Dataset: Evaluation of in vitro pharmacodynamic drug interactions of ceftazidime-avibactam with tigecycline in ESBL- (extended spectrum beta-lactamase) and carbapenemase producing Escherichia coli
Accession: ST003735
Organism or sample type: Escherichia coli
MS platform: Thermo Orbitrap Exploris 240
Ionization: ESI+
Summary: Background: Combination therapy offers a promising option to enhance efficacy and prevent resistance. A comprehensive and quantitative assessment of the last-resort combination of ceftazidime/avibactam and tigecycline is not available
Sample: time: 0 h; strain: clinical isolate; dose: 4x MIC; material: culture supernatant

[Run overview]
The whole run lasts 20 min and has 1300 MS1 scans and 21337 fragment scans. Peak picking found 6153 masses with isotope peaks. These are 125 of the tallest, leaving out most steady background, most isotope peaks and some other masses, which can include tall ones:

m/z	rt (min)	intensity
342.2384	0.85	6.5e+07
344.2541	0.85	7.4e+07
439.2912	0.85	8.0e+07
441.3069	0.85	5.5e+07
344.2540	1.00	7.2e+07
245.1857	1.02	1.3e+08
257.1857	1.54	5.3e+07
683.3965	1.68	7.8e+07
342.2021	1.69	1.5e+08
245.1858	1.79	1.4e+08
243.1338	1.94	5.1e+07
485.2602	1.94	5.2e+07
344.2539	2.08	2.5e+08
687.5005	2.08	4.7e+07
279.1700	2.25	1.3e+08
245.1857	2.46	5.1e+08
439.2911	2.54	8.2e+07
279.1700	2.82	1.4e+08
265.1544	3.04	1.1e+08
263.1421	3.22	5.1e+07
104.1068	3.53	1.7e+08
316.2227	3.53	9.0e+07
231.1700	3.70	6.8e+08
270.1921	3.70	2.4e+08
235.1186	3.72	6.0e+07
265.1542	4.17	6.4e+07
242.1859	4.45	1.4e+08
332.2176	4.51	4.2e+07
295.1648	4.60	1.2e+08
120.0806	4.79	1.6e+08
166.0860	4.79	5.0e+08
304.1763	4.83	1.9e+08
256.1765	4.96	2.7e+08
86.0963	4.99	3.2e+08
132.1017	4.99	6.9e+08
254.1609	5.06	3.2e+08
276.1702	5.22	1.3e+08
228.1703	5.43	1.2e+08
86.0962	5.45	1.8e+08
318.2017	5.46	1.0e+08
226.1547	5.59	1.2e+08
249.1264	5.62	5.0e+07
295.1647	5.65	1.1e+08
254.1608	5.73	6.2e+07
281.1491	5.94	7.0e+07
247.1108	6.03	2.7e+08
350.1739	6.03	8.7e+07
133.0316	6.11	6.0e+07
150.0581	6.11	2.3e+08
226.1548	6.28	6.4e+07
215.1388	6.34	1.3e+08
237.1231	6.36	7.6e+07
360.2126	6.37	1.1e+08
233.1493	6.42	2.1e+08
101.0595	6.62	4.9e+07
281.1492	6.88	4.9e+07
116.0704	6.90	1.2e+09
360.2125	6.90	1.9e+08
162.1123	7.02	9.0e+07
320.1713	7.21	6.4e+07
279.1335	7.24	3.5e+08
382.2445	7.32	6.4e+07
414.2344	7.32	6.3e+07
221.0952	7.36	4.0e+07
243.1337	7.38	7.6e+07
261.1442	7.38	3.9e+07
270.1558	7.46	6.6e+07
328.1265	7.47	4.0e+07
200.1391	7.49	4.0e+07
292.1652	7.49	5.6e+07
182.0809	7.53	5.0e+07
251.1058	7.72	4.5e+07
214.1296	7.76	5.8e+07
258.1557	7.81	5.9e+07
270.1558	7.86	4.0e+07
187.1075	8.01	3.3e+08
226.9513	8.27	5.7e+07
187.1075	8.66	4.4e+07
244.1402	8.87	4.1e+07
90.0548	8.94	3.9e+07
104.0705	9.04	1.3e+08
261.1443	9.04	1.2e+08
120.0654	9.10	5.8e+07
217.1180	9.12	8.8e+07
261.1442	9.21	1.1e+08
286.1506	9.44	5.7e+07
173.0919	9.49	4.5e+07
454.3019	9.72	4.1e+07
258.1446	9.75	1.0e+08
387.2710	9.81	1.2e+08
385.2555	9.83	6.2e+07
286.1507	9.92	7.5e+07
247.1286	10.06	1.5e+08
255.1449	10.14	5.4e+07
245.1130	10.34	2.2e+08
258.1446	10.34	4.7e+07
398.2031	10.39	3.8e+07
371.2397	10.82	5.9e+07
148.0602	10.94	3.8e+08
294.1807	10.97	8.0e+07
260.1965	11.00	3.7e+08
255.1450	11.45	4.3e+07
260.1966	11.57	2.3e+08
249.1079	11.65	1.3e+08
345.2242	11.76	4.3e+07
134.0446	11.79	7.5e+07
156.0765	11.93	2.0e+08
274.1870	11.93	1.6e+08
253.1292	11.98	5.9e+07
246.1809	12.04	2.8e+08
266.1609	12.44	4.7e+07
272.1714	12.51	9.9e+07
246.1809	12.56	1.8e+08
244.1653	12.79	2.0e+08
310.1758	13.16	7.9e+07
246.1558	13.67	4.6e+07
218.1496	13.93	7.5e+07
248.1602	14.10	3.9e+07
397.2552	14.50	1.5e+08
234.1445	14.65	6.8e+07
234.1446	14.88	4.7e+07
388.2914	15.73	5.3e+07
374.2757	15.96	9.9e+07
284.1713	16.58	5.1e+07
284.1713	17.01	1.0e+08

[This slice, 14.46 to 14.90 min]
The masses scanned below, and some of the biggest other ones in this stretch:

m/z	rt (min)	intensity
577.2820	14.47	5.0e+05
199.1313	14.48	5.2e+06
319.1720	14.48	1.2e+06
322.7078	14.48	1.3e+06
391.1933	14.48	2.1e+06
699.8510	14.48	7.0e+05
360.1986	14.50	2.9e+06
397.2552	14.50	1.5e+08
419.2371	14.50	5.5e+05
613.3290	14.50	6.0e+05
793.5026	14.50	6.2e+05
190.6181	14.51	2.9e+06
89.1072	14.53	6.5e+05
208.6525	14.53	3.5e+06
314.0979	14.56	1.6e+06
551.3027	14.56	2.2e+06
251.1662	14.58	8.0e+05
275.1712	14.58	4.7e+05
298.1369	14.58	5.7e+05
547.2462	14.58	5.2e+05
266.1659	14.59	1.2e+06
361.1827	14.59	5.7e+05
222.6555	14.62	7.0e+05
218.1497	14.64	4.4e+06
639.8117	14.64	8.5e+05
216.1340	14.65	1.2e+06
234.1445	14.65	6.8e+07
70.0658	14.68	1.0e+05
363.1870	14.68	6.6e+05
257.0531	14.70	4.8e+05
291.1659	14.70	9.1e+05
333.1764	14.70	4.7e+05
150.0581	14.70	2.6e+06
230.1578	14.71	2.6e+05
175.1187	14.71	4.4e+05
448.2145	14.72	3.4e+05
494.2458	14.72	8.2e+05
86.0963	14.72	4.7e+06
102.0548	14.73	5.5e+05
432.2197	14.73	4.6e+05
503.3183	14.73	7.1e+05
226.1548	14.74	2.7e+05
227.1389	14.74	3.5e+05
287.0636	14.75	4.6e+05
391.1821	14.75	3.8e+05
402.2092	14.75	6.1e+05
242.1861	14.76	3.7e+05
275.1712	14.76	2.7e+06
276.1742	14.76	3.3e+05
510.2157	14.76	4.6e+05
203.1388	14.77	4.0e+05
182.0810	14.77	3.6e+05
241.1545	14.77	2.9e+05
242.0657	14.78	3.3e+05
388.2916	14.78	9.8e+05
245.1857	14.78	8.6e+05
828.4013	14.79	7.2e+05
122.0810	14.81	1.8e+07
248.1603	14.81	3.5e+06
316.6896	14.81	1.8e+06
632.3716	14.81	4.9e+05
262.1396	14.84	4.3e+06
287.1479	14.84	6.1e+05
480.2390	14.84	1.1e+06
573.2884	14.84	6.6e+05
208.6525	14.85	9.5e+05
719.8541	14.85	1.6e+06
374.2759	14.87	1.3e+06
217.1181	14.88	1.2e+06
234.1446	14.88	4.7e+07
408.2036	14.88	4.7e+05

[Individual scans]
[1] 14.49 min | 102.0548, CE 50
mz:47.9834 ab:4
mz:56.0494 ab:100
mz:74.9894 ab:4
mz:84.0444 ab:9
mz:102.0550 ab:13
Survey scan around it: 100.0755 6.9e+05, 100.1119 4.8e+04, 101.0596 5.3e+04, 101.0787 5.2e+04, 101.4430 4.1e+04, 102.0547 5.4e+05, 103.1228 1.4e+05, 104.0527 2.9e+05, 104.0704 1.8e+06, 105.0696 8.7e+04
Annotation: The ion is C4H8NO2+. Estimated probability 1.00. Class: Carboxylic acids and derivatives. Possibly formed in the source.
Peak assignments:
102.0550 = C4H8NO2+ precursor
84.0444 = C4H6NO+
56.0494 = C3H6N+

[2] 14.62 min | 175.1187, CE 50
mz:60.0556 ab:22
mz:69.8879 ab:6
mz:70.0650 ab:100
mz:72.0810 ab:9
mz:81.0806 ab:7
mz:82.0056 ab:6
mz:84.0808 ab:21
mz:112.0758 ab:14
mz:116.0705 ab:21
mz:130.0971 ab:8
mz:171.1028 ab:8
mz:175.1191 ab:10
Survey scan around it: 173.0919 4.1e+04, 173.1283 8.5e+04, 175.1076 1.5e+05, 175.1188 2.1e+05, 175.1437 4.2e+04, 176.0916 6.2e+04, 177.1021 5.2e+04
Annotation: C6H14N4O2, [M+H]+: Arginine or an isomer (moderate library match). C(CNC(=N)N)CC(N)C(=O)O.
Peak assignments:
175.1191 = C6H15N4O2+ precursor
130.0971 = C5H12N3O+
116.0705 = C5H10NO2+
72.0810 = C4H10N+
70.0650 = C4H8N+

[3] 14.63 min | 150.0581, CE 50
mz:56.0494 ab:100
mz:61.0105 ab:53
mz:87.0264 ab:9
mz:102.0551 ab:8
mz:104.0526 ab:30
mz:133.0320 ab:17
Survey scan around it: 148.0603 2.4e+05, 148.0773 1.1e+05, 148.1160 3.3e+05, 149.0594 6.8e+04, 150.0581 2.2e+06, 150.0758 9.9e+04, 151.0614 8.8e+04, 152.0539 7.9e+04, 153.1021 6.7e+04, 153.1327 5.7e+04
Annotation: Neutral formula C5H11NO2S ([M+H]+); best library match Methionine, SMILES CSCCC(N)C(=O)O. No standard was run, so an isomer is possible.
Peak assignments:
133.0320 = C5H9O2S+
104.0526 = C4H10NS+
102.0551 = C4H8NO2+
61.0105 = C2H5S+
56.0494 = C3H6N+

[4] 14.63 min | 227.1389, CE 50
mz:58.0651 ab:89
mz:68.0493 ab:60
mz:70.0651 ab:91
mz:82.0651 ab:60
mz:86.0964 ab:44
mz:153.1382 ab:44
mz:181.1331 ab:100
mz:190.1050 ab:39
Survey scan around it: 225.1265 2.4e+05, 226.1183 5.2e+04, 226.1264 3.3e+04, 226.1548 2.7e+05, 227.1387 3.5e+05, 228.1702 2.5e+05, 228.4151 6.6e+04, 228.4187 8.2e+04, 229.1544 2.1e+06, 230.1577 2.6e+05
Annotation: C11H19N2O3+; most likely C11H18N2O3 as [M+H]+. No structure assigned. Estimated probability 0.97.
Peak assignments:
181.1331 = C10H17N2O+
153.1382 = C9H17N2+
86.0964 = C5H12N+
82.0651 = C5H8N+
70.0651 = C4H8N+
68.0493 = C4H6N+
58.0651 = C3H8N+
Structure candidates for C11H18N2O3 [M+H]+, most likely first:
cyclo(L-Leu-L-4-Hyp), CC(C)CC1NC(=O)C2CC(O)CN2C1=O, p=12%
CC(C)CC1NC(=O)C2C(O)CCN2C1=O, p=10%
CCC(C)C1NC(=O)C2C(O)CCN2C1=O, p=7%
CCC(C)C1NC(=O)C2CCC(O)N2C1=O, p=4%
Staphyloamide A, CCC(C)C1NC(=O)C2(O)CCCN2C1=O, p=4%
not listed, p=63%

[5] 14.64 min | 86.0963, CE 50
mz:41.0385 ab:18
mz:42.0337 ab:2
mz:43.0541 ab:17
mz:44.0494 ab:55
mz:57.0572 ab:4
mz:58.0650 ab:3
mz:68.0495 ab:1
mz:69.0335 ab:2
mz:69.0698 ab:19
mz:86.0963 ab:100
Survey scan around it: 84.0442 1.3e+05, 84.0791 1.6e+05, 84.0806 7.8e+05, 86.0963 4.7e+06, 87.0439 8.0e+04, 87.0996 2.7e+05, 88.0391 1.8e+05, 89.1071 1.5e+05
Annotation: The ion is C5H12N+. Estimated probability 1.00.
Peak assignments:
86.0963 = C5H12N+ precursor
69.0698 = C5H9+
58.0650 = C3H8N+
44.0494 = C2H6N+
43.0541 = C3H7+
41.0385 = C3H5+

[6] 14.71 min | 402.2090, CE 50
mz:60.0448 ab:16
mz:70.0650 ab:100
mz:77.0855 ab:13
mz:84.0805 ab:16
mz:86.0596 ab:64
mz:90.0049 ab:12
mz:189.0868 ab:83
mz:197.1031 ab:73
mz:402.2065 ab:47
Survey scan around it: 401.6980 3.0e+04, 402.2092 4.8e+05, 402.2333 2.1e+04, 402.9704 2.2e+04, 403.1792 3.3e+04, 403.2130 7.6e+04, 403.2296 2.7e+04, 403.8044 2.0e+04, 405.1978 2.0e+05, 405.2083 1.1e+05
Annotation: C15H28N7O6+; most likely C15H27N7O6 as [M+H]+. No structure assigned. This scan alone may not settle the call. Estimated probability 0.92.
Peak assignments:
402.2065 = C15H28N7O6+ precursor
197.1031 = C8H13N4O2+
189.0868 = C7H13N2O4+
86.0596 = C4H8NO+
84.0805 = C5H10N+
70.0650 = C4H8N+
60.0448 = C2H6NO+
Structure candidates for C15H27N7O6 [M+H]+, most likely first:
N=C(N)NCCCC(NC(=O)CN)C(=O)N1CC(O)CC1C(=O)NCC(=O)O (in silico), p=16%
not listed, p=84%

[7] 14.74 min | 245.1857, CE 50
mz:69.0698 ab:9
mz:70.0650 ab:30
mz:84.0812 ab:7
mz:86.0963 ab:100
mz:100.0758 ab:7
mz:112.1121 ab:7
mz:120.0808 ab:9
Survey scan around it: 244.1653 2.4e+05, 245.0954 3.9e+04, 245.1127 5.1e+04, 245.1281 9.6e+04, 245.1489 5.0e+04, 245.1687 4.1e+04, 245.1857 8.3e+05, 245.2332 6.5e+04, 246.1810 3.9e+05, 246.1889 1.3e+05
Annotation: Tentatively H-Leu-Ile-OH, CCC(C)C(NC(=O)C(N)CC(C)C)C(=O)O or a related isomer (C12H24N2O3, [M+H]+). Estimated probability 0.57. Class: Carboxylic acids and derivatives.
Peak assignments:
120.0808 = C8H10N+
112.1121 = C7H14N+
100.0758 = C5H10NO+
86.0963 = C5H12N+
84.0812 = C5H10N+
70.0650 = C4H8N+
69.0698 = C5H9+

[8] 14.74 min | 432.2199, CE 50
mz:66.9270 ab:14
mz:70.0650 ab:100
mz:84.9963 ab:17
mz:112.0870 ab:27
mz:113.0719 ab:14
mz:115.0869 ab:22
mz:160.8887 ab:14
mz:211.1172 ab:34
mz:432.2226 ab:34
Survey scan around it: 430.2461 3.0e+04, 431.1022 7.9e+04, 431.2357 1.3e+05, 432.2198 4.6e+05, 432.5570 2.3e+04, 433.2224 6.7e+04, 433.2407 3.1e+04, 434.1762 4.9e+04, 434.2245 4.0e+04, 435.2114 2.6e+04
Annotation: Ion formula probably C16H30N7O7+. Estimated probability 0.68.
Peak assignments:
432.2226 = C16H30N7O7+ precursor
211.1172 = C8H19O6+
115.0869 = C5H11N2O+
112.0870 = C5H10N3+
70.0650 = C4H8N+

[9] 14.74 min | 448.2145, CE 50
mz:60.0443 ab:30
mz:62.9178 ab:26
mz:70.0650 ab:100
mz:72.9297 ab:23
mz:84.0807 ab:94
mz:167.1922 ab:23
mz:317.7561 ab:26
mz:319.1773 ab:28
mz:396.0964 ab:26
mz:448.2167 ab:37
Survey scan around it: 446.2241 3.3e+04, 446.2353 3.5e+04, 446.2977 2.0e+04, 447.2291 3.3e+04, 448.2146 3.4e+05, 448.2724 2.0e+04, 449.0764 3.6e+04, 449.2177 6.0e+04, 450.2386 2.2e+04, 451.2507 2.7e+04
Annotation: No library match. Ranked ion formulas (unconfirmed): C24H34NO5S+ 0.31. Low-mass fragments fit 84.0807 C5H10N+, 70.0650 C4H8N+, 60.0443 C2H6NO+. Possible markers: 84.0807 (lysine or pipecolate immonium), 70.0650 (proline immonium).

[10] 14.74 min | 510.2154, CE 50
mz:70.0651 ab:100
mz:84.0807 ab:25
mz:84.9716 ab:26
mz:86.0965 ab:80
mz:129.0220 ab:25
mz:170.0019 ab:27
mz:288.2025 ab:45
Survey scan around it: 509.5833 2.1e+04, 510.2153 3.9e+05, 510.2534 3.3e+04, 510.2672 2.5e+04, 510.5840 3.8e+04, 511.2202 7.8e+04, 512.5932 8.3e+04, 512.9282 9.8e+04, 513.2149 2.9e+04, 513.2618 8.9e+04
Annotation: C18H36N7O6S2+; most likely C18H35N7O6S2 as [M+H]+. No structure assigned. This scan alone may not settle the call. Estimated probability 0.86.
Peak assignments:
288.2025 = C12H26N5O3+
170.0019 = C5H4N3O2S+
86.0965 = C5H12N+
84.0807 = C5H10N+
70.0651 = C4H8N+
Structure candidates for C18H35N7O6S2 [M+H]+, most likely first:
CC(C)CC(N)C(=O)NC(CCCNC(=N)N)C(=O)NC(CSSCC(N)C(=O)O)C(=O)O (in silico), p=11%
CCC(C)C(N)C(=O)NC(CCCNC(=N)N)C(=O)NC(CSSCC(N)C(=O)O)C(=O)O (in silico), p=6%
not listed, p=83%

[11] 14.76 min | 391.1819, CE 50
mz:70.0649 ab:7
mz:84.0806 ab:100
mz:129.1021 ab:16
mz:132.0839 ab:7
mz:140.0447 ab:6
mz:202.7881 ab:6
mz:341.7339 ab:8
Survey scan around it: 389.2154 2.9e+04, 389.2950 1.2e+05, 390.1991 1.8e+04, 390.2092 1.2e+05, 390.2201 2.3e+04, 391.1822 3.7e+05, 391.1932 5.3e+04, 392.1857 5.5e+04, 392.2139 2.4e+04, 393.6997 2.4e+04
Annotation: C15H27N4O8+; most likely C15H26N4O8 as [M+H]+. No structure assigned. Estimated probability 0.97.
Peak assignments:
140.0447 = C5H6N3O2+
129.1021 = C6H13N2O+
84.0806 = C5H10N+
70.0649 = C4H8N+
Structure candidates for C15H26N4O8 [M+H]+, most likely first:
Lys-Asp-Glu, NCCCCC(N)C(=O)NC(CC(=O)O)C(=O)NC(CCC(=O)O)C(=O)O, p=14%
Lys-Glu-Asp, NCCCCC(N)C(=O)NC(CCC(=O)O)C(=O)NC(CC(=O)O)C(=O)O, p=6%
not listed, p=80%

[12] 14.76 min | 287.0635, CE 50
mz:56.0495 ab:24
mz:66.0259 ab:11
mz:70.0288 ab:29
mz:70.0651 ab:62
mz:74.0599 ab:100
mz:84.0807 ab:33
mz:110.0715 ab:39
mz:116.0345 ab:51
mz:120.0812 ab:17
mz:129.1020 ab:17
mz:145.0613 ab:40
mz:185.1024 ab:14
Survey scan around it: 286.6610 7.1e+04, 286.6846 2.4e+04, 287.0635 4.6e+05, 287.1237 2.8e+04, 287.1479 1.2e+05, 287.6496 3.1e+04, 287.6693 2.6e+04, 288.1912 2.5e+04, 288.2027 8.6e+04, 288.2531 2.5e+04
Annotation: C7H16N2O8P+; most likely C7H15N2O8P as [M+H]+. No structure assigned. Estimated probability 0.84.
Peak assignments:
145.0613 = C5H9N2O3+
129.1020 = C6H13N2O+
116.0345 = C4H6NO3+
84.0807 = C5H10N+
74.0599 = C3H8NO+
70.0651 = C4H8N+
70.0288 = C3H4NO+
56.0495 = C3H6N+
Structure candidates for C7H15N2O8P [M+H]+, most likely first:
CC(O)C(N)C(=O)NC(COP(=O)(O)O)C(=O)O (in silico), p=16%
CC(O)C(N)C(=O)OCC(N)C(=O)OP(=O)(O)O, p=3%
not listed, p=81%

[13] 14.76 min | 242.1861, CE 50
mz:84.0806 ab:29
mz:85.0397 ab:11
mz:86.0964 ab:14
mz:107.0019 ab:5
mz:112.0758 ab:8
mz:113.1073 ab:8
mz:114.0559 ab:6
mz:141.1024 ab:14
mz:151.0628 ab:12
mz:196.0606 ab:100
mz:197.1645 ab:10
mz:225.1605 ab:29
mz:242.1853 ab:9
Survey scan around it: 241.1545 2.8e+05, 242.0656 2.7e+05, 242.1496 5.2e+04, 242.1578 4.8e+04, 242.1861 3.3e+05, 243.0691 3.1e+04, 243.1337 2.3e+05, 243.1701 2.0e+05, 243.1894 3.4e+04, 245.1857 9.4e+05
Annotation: C12H24N3O2+; most likely C12H23N3O2 as [M+H]+. No structure assigned. Much of the strong signal is not assigned to this ion. The spectrum may be mixed.

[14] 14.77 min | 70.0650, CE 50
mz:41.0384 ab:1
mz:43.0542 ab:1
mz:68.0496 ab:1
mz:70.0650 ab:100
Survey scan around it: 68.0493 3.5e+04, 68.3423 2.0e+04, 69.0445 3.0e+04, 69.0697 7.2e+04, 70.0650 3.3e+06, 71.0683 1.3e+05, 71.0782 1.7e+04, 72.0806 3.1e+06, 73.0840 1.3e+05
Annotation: The ion is C4H8N+. Estimated probability 0.99.
Peak assignments:
70.0650 = C4H8N+ precursor
43.0542 = C3H7+
41.0384 = C3H5+

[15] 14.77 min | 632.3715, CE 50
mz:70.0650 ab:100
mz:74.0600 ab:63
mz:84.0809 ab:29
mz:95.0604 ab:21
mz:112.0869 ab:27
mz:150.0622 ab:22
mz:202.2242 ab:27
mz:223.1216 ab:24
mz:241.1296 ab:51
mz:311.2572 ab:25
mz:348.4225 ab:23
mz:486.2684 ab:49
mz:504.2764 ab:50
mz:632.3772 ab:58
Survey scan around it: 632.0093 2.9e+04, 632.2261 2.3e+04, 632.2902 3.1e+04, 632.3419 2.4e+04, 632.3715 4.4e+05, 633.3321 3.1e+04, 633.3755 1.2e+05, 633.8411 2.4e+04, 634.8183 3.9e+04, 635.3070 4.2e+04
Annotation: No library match. Formula: undetermined. Low-mass fragments fit 112.0869 C5H10N3+, 95.0604 C5H7N2+, 84.0809 C5H10N+, 74.0600 C3H8NO+, 70.0650 C4H8N+. Possible markers: 84.0809 (lysine or pipecolate immonium), 70.0650 (proline immonium).

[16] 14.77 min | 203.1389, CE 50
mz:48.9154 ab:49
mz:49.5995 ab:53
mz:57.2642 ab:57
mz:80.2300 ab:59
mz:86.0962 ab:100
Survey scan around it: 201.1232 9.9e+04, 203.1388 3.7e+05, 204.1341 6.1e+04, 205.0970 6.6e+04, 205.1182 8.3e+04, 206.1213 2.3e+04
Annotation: The ion is C9H19N2O3+. This scan alone may not settle the call. Much of the strong signal is not assigned to this ion.

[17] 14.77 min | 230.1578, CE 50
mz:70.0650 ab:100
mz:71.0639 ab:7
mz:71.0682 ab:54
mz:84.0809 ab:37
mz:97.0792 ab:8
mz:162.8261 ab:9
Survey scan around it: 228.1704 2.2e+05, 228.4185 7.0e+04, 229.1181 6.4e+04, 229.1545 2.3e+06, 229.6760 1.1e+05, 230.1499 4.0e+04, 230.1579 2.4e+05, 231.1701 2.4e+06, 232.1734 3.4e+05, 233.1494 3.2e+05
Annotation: The ion is C11H21N2O3+. What was isolated is the M+1 isotope of that ion. Estimated probability 0.92.

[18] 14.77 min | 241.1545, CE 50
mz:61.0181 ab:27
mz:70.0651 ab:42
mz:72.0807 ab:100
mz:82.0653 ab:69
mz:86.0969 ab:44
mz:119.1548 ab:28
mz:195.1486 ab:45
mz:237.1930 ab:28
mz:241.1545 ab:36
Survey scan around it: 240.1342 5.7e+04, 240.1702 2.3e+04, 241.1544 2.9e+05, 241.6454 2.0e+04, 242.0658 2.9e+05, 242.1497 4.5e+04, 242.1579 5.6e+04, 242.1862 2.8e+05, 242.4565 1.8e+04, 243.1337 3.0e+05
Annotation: C12H21N2O3+; most likely C12H20N2O3 as [M+H]+. No structure assigned. Estimated probability 0.84. Class: Carboxylic acids and derivatives.
Peak assignments:
241.1545 = C12H21N2O3+ precursor
195.1486 = C11H19N2O+
86.0969 = C5H12N+
82.0653 = C5H8N+
72.0807 = C4H10N+
70.0651 = C4H8N+

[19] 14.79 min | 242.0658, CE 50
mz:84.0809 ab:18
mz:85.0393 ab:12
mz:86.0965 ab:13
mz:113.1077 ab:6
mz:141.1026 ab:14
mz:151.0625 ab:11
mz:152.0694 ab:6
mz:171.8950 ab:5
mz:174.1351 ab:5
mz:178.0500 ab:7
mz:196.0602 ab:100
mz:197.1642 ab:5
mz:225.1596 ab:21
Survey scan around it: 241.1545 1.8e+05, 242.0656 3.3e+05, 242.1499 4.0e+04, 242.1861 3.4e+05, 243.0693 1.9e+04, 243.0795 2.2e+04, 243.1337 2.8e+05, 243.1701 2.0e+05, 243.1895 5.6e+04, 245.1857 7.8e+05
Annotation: C10H12NO6+; most likely C10H11NO6 as [M+H]+. No structure assigned. Estimated probability 0.87. Class: Carboxylic acids and derivatives. The spectrum may be mixed.
Peak assignments:
196.0602 = C9H10NO4+
178.0500 = C9H8NO3+
151.0625 = C8H9NO2+•
Structure candidates for C10H11NO6 [M+H]+, most likely first:
O=C(O)CN(CC(=O)O)c1ccc(O)c(O)c1 (in silico), p=9%
O=C(O)CN(CC(=O)O)c1cc(O)cc(O)c1 (in silico), p=3%
not listed, p=88%

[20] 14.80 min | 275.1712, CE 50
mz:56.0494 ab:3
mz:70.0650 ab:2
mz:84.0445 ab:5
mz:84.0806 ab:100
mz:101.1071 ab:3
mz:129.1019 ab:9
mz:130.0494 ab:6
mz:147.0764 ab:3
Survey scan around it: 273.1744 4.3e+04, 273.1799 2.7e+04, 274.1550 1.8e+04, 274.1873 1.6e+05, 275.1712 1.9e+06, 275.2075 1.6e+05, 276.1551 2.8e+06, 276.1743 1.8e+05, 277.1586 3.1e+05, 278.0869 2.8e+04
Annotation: Tentatively Lys-Gln, NCCCCC(N)C(=O)NC(CCC(N)=O)C(=O)O or a related isomer (C11H22N4O4, [M+H]+). Estimated probability 0.61. Class: Carboxylic acids and derivatives.
Peak assignments:
130.0494 = C5H8NO3+
129.1019 = C6H13N2O+
84.0806 = C5H10N+
84.0445 = C4H6NO+

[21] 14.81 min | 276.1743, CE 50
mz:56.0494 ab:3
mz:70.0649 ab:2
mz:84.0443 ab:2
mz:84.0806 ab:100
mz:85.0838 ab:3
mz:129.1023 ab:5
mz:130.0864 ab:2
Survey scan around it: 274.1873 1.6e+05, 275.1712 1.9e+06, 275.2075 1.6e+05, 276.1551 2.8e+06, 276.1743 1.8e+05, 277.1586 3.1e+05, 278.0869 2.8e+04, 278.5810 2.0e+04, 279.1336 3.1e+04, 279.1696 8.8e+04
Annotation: Tentatively Lys-Gln, NCCCCC(N)C(=O)NC(CCC(N)=O)C(=O)O or a related isomer (C11H22N4O4, [M+H]+). Estimated probability 0.54. Class: Carboxylic acids and derivatives. What was isolated is the M+1 isotope of that ion. The spectrum may be mixed.

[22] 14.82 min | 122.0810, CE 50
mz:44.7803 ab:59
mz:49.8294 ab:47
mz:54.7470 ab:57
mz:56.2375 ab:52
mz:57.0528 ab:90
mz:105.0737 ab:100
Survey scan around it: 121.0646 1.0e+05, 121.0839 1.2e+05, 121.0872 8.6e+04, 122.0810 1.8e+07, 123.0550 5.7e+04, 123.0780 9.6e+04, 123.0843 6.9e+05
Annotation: Ion formula probably C4H12NO3+. Much of the strong signal is not assigned to this ion.

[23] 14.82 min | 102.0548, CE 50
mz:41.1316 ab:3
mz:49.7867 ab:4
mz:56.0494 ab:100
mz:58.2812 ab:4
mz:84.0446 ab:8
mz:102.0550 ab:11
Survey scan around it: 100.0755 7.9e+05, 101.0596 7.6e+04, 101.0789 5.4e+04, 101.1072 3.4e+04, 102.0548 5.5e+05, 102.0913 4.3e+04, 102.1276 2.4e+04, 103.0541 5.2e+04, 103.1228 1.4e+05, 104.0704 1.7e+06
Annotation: The ion is C4H8NO2+. Possibly formed in the source. Estimated probability 1.00.
Peak assignments:
102.0550 = C4H8NO2+ precursor
84.0446 = C4H6NO+
56.0494 = C3H6N+

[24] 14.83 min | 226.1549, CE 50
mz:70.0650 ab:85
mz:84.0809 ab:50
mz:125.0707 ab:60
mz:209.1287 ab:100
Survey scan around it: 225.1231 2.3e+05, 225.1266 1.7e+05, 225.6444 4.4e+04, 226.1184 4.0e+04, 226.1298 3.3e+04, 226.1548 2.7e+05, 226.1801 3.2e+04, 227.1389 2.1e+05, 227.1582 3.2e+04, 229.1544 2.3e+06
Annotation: C11H20N3O2+; most likely C11H19N3O2 as [M+H]+. No structure assigned. Estimated probability 0.82. Class: Carboxylic acids and derivatives.
Peak assignments:
209.1287 = C11H17N2O2+
125.0707 = C6H9N2O+
84.0809 = C5H10N+
70.0650 = C4H8N+

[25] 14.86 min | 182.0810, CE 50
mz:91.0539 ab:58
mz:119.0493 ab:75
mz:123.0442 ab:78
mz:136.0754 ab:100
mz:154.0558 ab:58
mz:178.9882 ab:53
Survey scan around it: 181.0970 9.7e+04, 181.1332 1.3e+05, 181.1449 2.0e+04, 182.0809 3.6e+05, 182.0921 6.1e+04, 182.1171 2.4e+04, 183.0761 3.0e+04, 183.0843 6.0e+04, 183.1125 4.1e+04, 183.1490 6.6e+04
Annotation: Likely Tyrosine, NC(Cc1ccc(O)cc1)C(=O)O (C9H11NO3, [M+H]+). Estimated probability 0.88. Class: Carboxylic acids and derivatives.
Peak assignments:
136.0754 = C8H10NO+ tyrosine immonium
123.0442 = C7H7O2+
119.0493 = C8H7O+
91.0539 = C7H7+ benzyl/tropylium
Structure candidates for C9H11NO3 [M+H]+, most likely first:
Tyrosine, NC(Cc1ccc(O)cc1)C(=O)O, p=88%
not listed, p=12%

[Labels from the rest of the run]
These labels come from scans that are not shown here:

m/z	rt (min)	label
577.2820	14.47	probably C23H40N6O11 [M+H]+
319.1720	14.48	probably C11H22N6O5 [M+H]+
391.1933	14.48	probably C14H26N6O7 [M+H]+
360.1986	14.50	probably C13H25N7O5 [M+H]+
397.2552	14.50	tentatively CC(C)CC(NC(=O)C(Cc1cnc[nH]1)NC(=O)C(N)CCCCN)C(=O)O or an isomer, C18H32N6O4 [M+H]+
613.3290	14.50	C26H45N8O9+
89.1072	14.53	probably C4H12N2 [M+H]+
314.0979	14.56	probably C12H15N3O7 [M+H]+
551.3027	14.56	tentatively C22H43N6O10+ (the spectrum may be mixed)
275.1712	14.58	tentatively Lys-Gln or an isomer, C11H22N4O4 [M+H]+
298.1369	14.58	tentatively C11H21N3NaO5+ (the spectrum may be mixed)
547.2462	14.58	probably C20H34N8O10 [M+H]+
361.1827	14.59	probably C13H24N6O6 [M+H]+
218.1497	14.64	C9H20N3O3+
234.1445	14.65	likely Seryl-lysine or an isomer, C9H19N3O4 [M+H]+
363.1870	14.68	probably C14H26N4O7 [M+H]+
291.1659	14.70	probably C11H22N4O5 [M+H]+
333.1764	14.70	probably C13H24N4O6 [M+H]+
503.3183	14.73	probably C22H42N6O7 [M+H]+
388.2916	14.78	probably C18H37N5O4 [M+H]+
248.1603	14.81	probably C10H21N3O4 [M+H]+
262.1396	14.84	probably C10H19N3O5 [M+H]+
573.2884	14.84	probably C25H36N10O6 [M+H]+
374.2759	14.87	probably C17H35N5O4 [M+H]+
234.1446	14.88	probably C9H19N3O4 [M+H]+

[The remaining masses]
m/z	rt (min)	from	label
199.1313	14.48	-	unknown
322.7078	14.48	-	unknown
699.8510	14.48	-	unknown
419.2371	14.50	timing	probably [M+Na]+ of the molecule that gives 397.2552 (C18H32N6O4)
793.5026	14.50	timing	probably [2M+H]+ of the molecule that gives 397.2552 (C18H32N6O4)
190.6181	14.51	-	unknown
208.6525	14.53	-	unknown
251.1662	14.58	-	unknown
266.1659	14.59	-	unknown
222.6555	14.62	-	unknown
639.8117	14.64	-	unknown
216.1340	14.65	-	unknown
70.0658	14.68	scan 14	C4H8N+
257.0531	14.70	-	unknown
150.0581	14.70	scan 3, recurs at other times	putatively Methionine, C5H11NO2S [M+H]+ (perhaps background, or a peak's tail)
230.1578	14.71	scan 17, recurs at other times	perhaps an isotope peak of C11H21N2O3+ (perhaps background, or a peak's tail)
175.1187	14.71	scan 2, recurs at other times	tentatively Arginine or an isomer, C6H14N4O2 [M+H]+ (perhaps background, or a peak's tail)
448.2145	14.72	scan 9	unknown
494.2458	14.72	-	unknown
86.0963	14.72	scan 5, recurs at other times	C5H12N+ (perhaps background, or a peak's tail)
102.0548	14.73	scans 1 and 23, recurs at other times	C4H8NO2+ (perhaps background, or a peak's tail)
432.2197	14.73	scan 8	tentatively C16H30N7O7+
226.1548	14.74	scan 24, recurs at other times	probably C11H19N3O2 [M+H]+ (perhaps background, or a peak's tail)
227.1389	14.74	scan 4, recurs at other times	probably C11H18N2O3 [M+H]+ (perhaps background, or a peak's tail)
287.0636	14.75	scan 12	probably C7H15N2O8P [M+H]+
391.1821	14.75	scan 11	probably C15H26N4O8 [M+H]+
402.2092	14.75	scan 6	probably C15H27N7O6 [M+H]+
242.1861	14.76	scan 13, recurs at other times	probably C12H23N3O2 [M+H]+ (the spectrum may be mixed) (perhaps background, or a peak's tail)
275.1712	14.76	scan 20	tentatively Lys-Gln or an isomer, C11H22N4O4 [M+H]+
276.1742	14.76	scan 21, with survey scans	probably an isotope peak of 275.1712
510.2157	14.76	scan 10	probably C18H35N7O6S2 [M+H]+
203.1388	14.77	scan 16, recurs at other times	probably C9H19N2O3+ (the spectrum may be mixed) (perhaps background, or a peak's tail)
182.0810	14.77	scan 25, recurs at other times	likely Tyrosine, C9H11NO3 [M+H]+ (perhaps background, or a peak's tail)
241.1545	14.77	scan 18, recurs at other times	probably C12H20N2O3 [M+H]+ (perhaps background, or a peak's tail)
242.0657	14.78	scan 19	probably C10H11NO6 [M+H]+ (the spectrum may be mixed)
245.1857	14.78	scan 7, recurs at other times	tentatively H-Leu-Ile-OH or an isomer, C12H24N2O3 [M+H]+ (perhaps background, or a peak's tail)
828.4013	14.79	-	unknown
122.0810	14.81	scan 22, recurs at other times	tentatively C4H12NO3+ (the spectrum may be mixed) (perhaps background, or a peak's tail)
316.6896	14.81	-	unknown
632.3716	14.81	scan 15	unknown
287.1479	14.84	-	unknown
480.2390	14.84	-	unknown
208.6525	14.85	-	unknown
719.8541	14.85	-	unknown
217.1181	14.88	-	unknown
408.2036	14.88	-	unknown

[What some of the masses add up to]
- At 14.50 min, 3 masses probably come from one molecule, tentatively CC(C)CC(NC(=O)C(Cc1cnc[nH]1)NC(=O)C(N)CCCCN)C(=O)O or an isomer (C18H32N6O4): 397.2552 [M+H]+, 419.2371 [M+Na]+ and 793.5026 [2M+H]+.